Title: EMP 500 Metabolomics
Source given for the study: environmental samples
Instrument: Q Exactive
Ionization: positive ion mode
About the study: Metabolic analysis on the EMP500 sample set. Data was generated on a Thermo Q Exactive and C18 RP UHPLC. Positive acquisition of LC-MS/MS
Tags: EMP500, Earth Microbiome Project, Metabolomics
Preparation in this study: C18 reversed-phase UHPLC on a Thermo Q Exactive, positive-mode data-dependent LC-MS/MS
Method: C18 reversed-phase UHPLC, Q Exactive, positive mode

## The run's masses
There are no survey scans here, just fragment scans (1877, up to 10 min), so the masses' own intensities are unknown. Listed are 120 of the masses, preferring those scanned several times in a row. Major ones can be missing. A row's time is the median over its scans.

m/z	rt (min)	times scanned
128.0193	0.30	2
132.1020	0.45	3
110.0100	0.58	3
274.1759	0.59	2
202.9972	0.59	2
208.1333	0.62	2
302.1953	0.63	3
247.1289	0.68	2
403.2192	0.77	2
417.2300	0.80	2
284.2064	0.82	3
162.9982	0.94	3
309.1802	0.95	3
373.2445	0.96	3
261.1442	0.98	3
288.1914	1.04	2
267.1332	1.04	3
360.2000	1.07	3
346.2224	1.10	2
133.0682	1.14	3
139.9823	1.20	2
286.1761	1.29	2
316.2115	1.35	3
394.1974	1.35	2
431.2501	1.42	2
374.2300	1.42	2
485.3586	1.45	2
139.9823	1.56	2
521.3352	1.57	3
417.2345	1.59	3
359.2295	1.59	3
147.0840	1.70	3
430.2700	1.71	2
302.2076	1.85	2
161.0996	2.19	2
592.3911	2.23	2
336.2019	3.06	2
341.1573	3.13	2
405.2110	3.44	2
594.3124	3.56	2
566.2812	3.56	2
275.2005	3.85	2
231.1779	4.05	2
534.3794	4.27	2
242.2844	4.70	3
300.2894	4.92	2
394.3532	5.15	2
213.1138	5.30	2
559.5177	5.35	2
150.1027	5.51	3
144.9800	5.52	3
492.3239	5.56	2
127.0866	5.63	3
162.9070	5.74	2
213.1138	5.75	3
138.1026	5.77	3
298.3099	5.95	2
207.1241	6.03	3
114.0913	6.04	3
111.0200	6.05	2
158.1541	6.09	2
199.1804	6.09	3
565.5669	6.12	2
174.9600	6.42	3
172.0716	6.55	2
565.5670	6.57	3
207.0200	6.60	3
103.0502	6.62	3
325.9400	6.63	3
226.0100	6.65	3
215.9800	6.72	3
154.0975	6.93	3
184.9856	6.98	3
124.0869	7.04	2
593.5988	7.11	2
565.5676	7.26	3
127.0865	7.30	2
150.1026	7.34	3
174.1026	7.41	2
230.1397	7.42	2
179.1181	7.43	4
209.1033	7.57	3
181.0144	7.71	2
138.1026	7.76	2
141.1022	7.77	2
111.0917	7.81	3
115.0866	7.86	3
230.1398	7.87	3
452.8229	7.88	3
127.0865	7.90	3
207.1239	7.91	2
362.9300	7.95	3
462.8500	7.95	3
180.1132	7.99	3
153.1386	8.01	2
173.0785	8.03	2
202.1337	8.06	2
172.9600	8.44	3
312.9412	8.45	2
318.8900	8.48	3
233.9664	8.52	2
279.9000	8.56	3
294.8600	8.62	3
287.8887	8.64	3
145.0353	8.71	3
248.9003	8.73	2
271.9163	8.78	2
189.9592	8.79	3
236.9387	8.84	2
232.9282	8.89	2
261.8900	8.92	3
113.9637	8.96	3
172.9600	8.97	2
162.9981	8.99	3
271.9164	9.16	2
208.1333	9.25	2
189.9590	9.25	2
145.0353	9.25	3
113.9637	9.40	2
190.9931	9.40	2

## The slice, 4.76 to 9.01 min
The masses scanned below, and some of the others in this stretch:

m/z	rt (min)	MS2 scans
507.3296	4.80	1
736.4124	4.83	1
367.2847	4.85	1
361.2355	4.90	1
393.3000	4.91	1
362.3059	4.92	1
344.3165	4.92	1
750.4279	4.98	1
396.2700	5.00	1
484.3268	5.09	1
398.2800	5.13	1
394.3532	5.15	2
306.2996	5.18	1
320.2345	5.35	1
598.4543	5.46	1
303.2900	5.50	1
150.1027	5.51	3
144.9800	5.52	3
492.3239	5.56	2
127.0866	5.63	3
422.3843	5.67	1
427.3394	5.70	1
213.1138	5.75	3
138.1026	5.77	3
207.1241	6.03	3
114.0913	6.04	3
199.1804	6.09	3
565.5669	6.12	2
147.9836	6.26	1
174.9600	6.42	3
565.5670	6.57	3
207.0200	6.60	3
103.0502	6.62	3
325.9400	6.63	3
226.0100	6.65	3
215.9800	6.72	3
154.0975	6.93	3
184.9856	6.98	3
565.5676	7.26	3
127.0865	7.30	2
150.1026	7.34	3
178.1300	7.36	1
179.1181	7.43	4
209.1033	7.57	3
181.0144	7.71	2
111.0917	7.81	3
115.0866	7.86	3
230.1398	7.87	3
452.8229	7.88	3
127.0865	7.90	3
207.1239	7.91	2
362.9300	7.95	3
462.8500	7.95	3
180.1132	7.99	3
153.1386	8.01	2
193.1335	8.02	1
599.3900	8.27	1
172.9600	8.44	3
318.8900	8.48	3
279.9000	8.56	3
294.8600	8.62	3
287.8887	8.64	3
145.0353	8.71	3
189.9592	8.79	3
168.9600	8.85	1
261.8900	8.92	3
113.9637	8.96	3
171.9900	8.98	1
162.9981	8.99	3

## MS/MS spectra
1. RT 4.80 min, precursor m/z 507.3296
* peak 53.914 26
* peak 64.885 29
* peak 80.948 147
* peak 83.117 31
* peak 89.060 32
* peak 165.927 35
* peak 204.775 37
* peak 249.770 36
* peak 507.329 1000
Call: The ion is C27H48NaO7+. A better scan would help confirm this.

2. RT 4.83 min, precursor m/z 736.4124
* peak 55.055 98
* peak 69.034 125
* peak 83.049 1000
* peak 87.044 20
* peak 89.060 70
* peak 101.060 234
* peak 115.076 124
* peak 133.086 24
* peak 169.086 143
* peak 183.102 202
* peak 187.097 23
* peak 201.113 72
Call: Best ion formula, uncertain: C35H62NO15+. (p = 0.66)

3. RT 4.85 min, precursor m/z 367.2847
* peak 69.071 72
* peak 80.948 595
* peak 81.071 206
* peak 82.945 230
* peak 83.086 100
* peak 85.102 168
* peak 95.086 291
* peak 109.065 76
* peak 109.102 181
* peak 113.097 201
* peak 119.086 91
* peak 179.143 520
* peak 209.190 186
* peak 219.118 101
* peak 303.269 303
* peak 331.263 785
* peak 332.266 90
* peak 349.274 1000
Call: Neutral losses: H2O to 349.274, 2 H2O to 331.263, CH2O2 + H2O to 303.269. Assigned product ions: 349.274 C22H37O3+, 331.263 C22H35O2+, 303.269 C21H35O+, 179.143 C12H19O+. Likely formula C22H38O4 ([M+H]+, ion C22H39O4+). (p = 0.86)

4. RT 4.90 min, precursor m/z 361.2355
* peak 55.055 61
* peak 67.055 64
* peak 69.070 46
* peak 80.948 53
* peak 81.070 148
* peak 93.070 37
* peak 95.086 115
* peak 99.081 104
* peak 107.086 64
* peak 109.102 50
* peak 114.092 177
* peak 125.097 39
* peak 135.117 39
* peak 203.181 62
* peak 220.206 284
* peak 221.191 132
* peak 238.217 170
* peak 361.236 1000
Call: Best ion formula, uncertain: C22H33O4+. Another ion of the same compound would help confirm this. (p = 0.63)

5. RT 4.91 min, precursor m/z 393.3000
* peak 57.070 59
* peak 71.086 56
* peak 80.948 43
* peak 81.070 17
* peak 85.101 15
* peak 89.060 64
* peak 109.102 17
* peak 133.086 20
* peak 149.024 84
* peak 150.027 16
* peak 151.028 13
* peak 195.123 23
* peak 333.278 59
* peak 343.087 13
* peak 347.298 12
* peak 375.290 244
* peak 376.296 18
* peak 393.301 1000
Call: Neutral losses: H2O to 375.290, C2H4O2 to 333.278. Assigned product ions: 375.290 C24H39O3+, 149.024 C8H5O3+. Likely formula C24H40O4 ([M+H]+, ion C24H41O4+). (p = 0.76)

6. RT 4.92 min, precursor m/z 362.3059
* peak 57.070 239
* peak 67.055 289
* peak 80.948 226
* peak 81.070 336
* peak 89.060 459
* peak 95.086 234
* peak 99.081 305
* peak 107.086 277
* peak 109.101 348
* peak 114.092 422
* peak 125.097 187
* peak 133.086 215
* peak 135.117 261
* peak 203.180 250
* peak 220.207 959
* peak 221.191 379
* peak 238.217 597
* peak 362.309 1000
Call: Fragments with one fitting formula: 114.092 C6H12NO+, 109.101 C8H13+, 89.060 C4H9O2+, 81.070 C6H9+, 67.055 C5H7+.

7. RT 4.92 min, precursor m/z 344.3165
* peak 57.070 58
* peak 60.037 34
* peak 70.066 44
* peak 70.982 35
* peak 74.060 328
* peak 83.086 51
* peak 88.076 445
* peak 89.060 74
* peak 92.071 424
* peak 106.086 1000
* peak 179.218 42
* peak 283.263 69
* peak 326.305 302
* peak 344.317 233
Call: Assigned product ions: 106.086 C4H12NO2+, 92.071 C3H10NO2+, 88.076 C4H10NO+, 74.060 C3H8NO+. [M+H]+ of C20H41NO3; probably N,N-bis(2-hydroxyethyl)hexadecanamide, CCCCCCCCCCCCCCCC(=O)N(CCO)CCO or a near isomer. (p = 0.74) Likely class: Fatty Acyls.

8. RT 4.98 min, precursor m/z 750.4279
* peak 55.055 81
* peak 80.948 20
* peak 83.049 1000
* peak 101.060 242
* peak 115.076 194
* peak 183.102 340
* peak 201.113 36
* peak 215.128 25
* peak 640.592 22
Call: Likely formula C36H60O15 ([M+NH4]+, ion C36H64NO15+). (p = 0.76) Likely class: Carboxylic acids and derivatives. Another ion of the same compound would help confirm this.

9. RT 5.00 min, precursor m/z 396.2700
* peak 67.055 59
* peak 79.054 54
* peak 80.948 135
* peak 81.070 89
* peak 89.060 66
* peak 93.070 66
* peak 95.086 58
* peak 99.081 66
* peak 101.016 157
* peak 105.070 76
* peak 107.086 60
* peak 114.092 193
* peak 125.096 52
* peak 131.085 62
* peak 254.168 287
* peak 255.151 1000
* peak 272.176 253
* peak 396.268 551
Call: Fragments with one fitting formula: 114.092 C6H12NO+, 105.070 C8H9+, 93.070 C7H9+, 89.060 C4H9O2+, 81.070 C6H9+.

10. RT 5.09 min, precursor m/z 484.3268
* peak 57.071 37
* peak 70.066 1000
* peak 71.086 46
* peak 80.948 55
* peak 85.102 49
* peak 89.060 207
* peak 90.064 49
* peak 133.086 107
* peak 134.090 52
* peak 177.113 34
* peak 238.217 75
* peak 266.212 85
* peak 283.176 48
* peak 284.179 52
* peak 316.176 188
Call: Assigned ions: 316.176 C15H26NO6+, 283.176 C12H27O7+, 266.212 C16H28NO2+, 238.217 C15H28NO+, 85.102 C6H13+, 70.066 C4H8N+. [M+H]+ of C26H45NO7; a weak lead is Tumonoic acid H, CCCCCCCCC(C)C(=O)N1CCCC1C(=O)OC(C(=O)OC(C(=O)O)C(C)C)C(C)C or something close to it. (p = 0.50).
Candidates for C26H45NO7 [M+H]+, with the chance of each: Tumonoic acid H, CCCCCCCCC(C)C(=O)N1CCCC1C(=O)OC(C(=O)OC(C(=O)O)C(C)C)C(C)C 34%; CCCCCCCCC(C)C(=O)N1CCCC1C(=O)OC(C(=O)OC(C)C(=O)OC)C(C)CC (in silico) 3%; other 63%

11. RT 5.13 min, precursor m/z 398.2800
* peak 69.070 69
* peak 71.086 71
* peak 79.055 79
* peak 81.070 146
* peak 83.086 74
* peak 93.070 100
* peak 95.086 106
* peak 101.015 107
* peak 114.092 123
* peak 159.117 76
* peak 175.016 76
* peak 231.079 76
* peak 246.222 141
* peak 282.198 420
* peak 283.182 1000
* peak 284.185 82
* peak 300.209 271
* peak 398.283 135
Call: Fragments with one fitting formula: 159.117 C12H15+, 95.086 C7H11+, 93.070 C7H9+, 81.070 C6H9+, 79.055 C6H7+. Candidate ion formulas, none certain: C24H36N3O2+ 0.22.

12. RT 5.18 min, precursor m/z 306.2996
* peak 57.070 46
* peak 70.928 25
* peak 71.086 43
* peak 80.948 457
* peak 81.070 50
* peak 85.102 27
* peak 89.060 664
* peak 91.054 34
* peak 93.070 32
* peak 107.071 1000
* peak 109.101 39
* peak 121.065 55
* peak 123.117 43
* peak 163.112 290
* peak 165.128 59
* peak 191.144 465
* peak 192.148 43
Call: Assigned ions: 107.071 C4H11O3+, 81.070 C6H9+. Likely formula C17H36O3 ([M+NH4]+, ion C17H40NO3+). (p = 0.71).
Candidates for C17H36O3 [M+NH4]+, with the chance of each: 2-(2-tridecoxyethoxy)ethanol, CCCCCCCCCCCCCOCCOCCO 39%; other 61%

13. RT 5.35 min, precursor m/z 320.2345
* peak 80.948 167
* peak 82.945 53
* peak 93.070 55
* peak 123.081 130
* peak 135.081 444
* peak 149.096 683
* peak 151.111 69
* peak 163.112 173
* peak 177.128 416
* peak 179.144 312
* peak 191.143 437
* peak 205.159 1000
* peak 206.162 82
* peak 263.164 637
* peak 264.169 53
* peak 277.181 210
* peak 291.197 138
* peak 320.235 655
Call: Fragments with one fitting formula: 163.112 C11H15O+, 149.096 C10H13O+, 123.081 C8H11O+, 93.070 C7H9+.

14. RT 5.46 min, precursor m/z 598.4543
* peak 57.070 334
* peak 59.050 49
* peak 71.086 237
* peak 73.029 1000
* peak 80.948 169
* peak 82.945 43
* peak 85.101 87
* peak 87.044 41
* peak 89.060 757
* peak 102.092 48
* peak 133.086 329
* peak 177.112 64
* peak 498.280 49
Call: Fragments: 133.086 C6H13O3+, 89.060 C4H9O2+, 85.101 C6H13+, 73.029 C3H5O2+, 71.086 C5H11+, 57.070 C4H9+. Best ion formula, uncertain: C30H64NO10+. (p = 0.60).
Candidates for C30H60O10 [M+NH4]+, with the chance of each: CCCCCCCCCCCCCC(=O)OCCOCCOCCOCCOCCOCCOCCOCCO 16%; CCCCCCCCCCCCOCCOCCOCCOCCOCCOCCOCCOCCOC(C)=O 3%; other 81%

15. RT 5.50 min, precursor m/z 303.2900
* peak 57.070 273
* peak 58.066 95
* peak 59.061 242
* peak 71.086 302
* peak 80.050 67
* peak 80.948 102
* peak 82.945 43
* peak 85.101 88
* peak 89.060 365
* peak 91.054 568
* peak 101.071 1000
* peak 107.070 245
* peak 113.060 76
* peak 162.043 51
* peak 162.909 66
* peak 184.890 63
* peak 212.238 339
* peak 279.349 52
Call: Fragments with one fitting formula: 101.071 C4H9N2O+, 91.054 C7H7+, 89.060 C4H9O2+, 71.086 C5H11+, 57.070 C4H9+.

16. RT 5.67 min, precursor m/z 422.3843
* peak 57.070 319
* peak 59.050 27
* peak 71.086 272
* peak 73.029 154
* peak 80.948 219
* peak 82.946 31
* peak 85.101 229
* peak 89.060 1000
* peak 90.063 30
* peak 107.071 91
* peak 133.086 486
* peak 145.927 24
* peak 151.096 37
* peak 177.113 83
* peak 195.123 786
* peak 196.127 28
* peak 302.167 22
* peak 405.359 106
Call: Neutral losses: NH3 to 405.359. [M+NH4]+ of C23H48O5; a weak lead is 2-[2-[2-(2-pentadecoxyethoxy)ethoxy]ethoxy]ethanol, CCCCCCCCCCCCCCCOCCOCCOCCOCCO or something close to it. (p = 0.70) Likely class: Organooxygen compounds.

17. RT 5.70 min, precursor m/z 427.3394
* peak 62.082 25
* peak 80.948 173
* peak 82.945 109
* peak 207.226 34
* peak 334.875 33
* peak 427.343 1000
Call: Elutes with scan 16, and the two masses fit one molecule, C23H48O5, as [M+NH4]+ there and [M+Na]+ here. That would make the ion C23H48NaO5+.

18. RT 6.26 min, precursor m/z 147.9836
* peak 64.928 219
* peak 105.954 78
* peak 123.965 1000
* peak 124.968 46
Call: Likely inorganic or metal-containing ion. (p = 0.80)

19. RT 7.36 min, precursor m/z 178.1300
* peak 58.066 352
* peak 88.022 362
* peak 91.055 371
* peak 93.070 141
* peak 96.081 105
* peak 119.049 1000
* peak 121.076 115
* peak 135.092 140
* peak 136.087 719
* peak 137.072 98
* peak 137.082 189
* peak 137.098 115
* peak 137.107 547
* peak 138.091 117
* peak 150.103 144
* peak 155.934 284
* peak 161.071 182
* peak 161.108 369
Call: Fragments with one fitting formula: 96.081 C6H10N+.

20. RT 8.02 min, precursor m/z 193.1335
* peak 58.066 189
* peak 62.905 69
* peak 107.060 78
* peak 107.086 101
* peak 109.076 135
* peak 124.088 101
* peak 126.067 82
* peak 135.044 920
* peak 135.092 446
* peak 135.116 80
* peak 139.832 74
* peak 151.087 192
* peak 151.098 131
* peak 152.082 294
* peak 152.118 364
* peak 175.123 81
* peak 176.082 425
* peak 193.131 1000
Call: Neutral losses: C3H6 to 151.087. Fragments with one fitting formula: 135.116 C10H15+, 135.092 C8H11N2+, 109.076 C6H9N2+, 107.086 C8H11+, 58.066 C3H8N+.

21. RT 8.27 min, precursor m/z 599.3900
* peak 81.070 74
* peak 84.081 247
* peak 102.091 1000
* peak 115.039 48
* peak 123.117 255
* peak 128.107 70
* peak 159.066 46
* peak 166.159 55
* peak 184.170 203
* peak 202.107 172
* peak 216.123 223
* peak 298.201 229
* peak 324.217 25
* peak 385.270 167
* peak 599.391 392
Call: Fragments with one fitting formula: 166.159 C11H20N+, 128.107 C7H14NO+, 123.117 C9H15+, 84.081 C5H10N+, 81.070 C6H9+. Candidate ion formulas, none certain: C31H55N2O9+ 0.27.

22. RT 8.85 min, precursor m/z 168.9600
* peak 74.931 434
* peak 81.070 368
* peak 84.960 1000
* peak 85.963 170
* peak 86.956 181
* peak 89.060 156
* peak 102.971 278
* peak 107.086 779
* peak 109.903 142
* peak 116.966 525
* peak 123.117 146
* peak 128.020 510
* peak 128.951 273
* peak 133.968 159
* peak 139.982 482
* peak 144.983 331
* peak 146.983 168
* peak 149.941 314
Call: Likely inorganic or metal-containing ion. (p = 0.80)

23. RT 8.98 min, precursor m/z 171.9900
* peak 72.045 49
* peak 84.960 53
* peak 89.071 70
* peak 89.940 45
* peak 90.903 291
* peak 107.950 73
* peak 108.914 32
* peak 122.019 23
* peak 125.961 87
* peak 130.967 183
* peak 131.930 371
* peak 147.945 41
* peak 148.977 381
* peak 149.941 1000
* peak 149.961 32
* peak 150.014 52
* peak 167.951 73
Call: Likely inorganic or metal-containing ion. (p = 0.80)

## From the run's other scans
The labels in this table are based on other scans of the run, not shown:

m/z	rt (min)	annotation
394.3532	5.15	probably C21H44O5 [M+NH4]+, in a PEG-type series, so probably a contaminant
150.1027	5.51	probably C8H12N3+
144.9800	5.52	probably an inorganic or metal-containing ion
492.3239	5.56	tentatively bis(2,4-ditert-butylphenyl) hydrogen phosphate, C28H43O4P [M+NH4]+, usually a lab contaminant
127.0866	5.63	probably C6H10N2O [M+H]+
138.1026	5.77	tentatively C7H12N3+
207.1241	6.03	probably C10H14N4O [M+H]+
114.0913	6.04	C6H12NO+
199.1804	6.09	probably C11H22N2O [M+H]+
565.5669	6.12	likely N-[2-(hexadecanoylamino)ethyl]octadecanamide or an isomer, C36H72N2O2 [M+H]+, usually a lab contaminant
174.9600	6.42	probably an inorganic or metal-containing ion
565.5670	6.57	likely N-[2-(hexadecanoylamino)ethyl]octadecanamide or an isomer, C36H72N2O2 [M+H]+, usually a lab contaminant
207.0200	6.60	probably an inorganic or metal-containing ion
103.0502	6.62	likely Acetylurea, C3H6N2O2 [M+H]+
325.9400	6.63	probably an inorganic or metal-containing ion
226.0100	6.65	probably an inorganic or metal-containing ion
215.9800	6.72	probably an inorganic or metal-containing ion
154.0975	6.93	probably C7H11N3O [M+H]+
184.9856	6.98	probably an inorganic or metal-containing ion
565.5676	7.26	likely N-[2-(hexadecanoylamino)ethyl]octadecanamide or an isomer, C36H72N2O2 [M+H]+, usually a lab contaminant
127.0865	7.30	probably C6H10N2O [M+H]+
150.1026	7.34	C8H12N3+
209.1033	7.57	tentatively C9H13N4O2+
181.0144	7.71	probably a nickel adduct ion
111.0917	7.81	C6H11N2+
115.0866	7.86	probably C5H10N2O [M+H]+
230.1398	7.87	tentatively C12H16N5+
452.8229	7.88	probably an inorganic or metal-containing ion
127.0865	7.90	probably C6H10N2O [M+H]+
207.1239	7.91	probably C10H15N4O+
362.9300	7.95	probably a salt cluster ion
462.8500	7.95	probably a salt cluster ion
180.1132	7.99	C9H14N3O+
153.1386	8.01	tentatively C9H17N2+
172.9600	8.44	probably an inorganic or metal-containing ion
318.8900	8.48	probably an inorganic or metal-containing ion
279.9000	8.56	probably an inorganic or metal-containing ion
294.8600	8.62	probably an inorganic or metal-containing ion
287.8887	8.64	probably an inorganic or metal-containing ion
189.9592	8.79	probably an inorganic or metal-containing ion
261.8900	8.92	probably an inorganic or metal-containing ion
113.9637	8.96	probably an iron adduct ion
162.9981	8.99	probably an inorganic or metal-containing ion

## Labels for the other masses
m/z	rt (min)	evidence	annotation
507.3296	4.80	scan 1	probably C27H48NaO7+
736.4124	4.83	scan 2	tentatively C35H62NO15+
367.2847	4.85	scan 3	probably C22H38O4 [M+H]+
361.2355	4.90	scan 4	tentatively C22H33O4+
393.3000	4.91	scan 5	probably C24H40O4 [M+H]+
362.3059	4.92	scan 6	unknown
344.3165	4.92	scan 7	likely N,N-bis(2-hydroxyethyl)hexadecanamide or an isomer, C20H41NO3 [M+H]+, usually a lab contaminant
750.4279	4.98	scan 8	probably C36H60O15 [M+NH4]+
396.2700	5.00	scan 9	unknown
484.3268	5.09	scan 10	tentatively Tumonoic acid H or an isomer, C26H45NO7 [M+H]+
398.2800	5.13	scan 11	unknown
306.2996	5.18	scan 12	probably C17H36O3 [M+NH4]+, in a PEG-type series, so probably a contaminant
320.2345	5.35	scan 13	unknown
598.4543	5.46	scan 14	tentatively C30H64NO10+, in a PEG-type series, so probably a contaminant
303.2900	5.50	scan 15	unknown
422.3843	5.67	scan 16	tentatively 2-[2-[2-(2-pentadecoxyethoxy)ethoxy]ethoxy]ethanol or an isomer, C23H48O5 [M+NH4]+, usually a lab contaminant
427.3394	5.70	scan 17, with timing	probably [M+Na]+ of the molecule that gives 422.3843 (C23H48O5), usually a lab contaminant
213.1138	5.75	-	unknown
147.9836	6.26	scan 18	probably an inorganic or metal-containing ion
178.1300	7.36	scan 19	unknown
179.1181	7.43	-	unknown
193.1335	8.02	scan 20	unknown
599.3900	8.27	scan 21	unknown
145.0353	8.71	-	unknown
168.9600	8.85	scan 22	probably an inorganic or metal-containing ion
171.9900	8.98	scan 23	probably an inorganic or metal-containing ion

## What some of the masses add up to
- At 5.67 min, 2 masses probably come from one molecule, tentatively 2-[2-[2-(2-pentadecoxyethoxy)ethoxy]ethoxy]ethanol or an isomer (C23H48O5), usually a lab contaminant: 422.3843 [M+NH4]+ and 427.3394 [M+Na]+.